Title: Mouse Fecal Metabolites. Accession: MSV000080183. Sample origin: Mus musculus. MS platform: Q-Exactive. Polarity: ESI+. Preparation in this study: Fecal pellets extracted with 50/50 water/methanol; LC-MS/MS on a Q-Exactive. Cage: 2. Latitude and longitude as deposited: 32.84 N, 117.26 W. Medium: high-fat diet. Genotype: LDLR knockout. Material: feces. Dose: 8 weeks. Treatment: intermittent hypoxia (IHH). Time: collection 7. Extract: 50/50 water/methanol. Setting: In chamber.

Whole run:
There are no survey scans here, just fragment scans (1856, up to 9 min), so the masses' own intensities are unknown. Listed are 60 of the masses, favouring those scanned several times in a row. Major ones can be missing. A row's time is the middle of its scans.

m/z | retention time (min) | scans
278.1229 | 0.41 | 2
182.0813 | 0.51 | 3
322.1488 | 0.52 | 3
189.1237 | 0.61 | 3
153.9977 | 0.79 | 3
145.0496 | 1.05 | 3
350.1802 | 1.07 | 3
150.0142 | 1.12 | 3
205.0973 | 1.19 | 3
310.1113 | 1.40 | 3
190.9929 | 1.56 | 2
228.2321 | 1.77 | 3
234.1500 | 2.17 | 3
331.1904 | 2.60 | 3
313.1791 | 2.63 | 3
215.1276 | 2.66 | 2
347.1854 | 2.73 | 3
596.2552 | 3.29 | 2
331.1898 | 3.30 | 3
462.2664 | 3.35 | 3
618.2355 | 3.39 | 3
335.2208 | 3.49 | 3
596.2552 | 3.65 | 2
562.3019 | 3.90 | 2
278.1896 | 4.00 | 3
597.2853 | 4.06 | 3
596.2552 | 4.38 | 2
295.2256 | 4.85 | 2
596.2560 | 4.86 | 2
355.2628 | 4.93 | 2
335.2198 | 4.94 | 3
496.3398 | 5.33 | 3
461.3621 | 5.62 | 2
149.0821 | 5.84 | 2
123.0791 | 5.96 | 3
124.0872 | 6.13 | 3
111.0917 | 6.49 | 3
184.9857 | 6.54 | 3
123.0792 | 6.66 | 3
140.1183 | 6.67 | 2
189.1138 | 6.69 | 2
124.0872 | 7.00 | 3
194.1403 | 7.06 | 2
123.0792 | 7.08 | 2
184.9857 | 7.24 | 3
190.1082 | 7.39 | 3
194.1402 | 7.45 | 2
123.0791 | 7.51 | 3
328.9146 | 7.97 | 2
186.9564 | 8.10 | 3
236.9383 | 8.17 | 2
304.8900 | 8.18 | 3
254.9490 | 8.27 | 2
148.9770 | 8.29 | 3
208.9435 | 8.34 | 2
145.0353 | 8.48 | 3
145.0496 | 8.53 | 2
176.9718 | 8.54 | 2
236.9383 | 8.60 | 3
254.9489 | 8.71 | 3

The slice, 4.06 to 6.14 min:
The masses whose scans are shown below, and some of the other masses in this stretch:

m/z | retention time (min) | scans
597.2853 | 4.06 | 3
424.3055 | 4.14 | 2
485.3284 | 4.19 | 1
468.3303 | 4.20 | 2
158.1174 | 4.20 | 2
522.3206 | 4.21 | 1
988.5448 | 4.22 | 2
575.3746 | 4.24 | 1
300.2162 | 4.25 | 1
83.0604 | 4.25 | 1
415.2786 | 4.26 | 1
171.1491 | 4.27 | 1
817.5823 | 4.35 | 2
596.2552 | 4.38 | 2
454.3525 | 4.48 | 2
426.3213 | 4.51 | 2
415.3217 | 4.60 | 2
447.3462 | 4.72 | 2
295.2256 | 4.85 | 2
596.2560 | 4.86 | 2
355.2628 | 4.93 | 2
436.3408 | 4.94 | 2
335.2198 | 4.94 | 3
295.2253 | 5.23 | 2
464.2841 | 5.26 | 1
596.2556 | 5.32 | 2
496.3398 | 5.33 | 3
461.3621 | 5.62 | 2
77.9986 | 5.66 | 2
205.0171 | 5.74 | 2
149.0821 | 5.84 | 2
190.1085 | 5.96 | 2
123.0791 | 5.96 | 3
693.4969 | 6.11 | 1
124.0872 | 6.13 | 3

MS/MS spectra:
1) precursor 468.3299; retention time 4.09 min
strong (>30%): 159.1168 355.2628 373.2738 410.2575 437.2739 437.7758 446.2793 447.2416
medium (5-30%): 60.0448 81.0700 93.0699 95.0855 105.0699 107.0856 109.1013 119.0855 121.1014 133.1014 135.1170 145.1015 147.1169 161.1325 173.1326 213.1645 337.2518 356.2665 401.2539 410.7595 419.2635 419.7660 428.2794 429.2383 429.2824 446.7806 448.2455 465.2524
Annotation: Best ion formula, uncertain: C26H46NO6+. A better scan would help confirm this.

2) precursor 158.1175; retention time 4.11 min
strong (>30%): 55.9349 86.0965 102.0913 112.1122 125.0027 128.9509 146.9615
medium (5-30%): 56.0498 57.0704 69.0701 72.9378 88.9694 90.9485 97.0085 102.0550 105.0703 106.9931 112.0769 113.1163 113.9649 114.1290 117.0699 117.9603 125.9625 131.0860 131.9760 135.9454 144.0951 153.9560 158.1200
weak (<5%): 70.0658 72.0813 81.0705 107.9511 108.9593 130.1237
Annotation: Precursor loses CH2O2 to 112.1122, C2H6O to 112.0769, C4H8 to 102.0550. Ion C8H16NO2+, likely [M+H]+ of C8H15NO2; structure open.

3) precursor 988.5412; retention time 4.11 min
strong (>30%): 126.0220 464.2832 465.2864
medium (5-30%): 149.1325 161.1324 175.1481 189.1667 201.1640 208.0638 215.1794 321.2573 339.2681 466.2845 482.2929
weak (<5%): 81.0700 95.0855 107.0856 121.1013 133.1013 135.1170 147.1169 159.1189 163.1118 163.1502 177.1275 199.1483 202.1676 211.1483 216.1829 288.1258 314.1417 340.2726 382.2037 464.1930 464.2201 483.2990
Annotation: Low-mass fragments fit 161.1324 C12H17+, 149.1325 C11H17+. Formula: undetermined. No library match.

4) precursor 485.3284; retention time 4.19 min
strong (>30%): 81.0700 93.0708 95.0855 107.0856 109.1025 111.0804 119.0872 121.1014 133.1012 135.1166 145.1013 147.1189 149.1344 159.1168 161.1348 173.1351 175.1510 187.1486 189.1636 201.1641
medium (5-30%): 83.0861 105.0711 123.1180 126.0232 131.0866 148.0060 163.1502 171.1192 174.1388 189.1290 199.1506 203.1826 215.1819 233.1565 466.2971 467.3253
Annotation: The ion is C30H45O5+. A better scan would help confirm this. Estimated probability 0.96.

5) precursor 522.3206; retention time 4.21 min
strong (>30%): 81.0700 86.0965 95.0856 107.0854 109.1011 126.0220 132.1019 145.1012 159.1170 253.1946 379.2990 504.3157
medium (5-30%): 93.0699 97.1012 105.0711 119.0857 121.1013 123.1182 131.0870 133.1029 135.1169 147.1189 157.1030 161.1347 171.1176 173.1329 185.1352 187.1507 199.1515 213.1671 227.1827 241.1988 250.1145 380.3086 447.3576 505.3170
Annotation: Low-mass fragments fit 159.1170 C12H15+, 145.1012 C11H13+, 107.0854 C8H11+, 86.0965 C5H12N+, 81.0700 C6H9+. Formula: undetermined. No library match.

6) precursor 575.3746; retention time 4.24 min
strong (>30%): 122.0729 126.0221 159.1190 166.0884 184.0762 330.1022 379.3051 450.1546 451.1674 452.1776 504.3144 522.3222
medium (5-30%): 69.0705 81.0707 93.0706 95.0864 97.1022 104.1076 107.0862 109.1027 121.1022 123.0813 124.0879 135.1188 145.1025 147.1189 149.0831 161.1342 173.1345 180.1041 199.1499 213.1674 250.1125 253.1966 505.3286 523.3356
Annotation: Low-mass fragments fit 123.0813 C8H11O+, 121.1022 C9H13+, 107.0862 C8H11+, 95.0864 C7H11+, 69.0705 C5H9+. Formula: undetermined. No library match.

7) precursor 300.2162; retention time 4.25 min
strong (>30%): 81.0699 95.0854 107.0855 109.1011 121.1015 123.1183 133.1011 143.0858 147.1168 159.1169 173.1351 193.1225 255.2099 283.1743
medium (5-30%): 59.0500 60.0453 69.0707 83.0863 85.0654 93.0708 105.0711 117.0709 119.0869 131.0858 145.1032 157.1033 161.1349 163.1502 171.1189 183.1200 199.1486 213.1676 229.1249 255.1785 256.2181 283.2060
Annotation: Best ion formula, uncertain: C16H30NO4+. Estimated probability 0.59.

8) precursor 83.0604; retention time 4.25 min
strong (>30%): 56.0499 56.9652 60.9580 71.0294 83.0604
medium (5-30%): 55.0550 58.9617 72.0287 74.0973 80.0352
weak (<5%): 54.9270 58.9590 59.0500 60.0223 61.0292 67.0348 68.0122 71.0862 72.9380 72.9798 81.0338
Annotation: Precursor loses HCN to 56.0499. The ion is C4H7N2+. A better scan would help confirm this. Some main peaks are unassigned, so the spectrum may be mixed.

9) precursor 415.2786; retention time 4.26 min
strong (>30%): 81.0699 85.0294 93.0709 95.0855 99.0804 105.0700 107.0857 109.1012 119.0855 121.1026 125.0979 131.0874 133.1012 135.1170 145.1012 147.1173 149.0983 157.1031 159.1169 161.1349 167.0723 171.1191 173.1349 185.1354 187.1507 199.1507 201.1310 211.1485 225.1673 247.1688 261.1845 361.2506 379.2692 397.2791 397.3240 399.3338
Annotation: Best ion formula, uncertain: C24H40NaO4+. A better scan would help confirm this. Estimated probability 0.77.

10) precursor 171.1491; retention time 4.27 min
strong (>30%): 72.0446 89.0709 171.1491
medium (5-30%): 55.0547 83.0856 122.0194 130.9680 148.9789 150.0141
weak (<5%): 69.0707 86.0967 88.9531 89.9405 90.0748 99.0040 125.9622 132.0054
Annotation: Tentatively 3-Cyclohexyl-1,1-dimethylurea, CN(C)C(=O)NC1CCCCC1 (C9H18N2O, [M+H]+). Estimated probability 0.63. Likely class: Organic carbonic acids and derivatives.
Ranked candidates for C9H18N2O [M+H]+: 3-Cyclohexyl-1,1-dimethylurea, CN(C)C(=O)NC1CCCCC1 (0.63); other (0.37)

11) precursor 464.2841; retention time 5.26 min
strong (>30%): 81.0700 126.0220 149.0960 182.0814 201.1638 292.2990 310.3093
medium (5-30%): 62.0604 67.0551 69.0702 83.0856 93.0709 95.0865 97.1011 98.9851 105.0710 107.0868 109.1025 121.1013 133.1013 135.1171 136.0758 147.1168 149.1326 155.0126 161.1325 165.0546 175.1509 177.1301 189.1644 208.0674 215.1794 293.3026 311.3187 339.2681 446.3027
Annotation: Best ion formula, uncertain: C26H42NO4S+. Estimated probability 0.86. Likely class: Steroids and steroid derivatives.

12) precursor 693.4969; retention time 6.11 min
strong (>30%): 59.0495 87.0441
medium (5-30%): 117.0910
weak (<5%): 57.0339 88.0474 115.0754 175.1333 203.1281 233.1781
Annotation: Low-mass fragments fit 87.0441 C4H7O2+, 59.0495 C3H7O+. Formula: undetermined. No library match.

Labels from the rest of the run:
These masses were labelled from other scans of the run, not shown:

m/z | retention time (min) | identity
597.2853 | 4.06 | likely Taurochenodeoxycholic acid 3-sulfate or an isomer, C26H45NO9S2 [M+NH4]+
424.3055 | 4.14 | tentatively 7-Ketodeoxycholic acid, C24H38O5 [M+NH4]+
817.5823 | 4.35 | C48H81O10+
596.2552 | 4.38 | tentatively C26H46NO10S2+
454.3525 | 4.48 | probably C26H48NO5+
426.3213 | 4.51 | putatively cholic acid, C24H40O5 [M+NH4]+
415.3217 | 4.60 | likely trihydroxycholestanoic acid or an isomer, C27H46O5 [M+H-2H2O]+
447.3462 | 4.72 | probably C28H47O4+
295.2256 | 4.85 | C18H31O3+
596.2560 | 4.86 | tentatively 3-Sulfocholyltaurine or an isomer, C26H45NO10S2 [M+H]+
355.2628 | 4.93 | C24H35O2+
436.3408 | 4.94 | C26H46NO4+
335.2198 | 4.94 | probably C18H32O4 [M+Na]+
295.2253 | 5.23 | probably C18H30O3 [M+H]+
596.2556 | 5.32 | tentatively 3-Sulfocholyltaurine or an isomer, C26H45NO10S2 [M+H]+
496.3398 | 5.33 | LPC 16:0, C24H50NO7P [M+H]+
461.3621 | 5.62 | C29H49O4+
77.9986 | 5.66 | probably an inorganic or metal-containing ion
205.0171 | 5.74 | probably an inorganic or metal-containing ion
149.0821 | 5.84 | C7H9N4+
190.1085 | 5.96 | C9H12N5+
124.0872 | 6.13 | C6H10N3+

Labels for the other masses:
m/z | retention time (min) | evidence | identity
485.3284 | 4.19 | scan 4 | probably C30H45O5+
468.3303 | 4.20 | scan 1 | tentatively C26H46NO6+
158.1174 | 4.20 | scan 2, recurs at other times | probably C8H15NO2 [M+H]+ (perhaps background, or a peak's tail)
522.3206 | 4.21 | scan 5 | unknown
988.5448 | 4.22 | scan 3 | unknown
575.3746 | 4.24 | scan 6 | unknown
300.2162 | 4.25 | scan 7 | tentatively C16H30NO4+
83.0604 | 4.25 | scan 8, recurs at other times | probably C4H7N2+ (the spectrum may be mixed) (perhaps background, or a peak's tail)
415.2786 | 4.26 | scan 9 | tentatively C24H40NaO4+
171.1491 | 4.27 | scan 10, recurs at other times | tentatively 3-Cyclohexyl-1,1-dimethylurea, C9H18N2O [M+H]+ (perhaps background, or a peak's tail)
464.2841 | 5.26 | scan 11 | tentatively C26H42NO4S+
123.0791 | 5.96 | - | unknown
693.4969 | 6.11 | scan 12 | unknown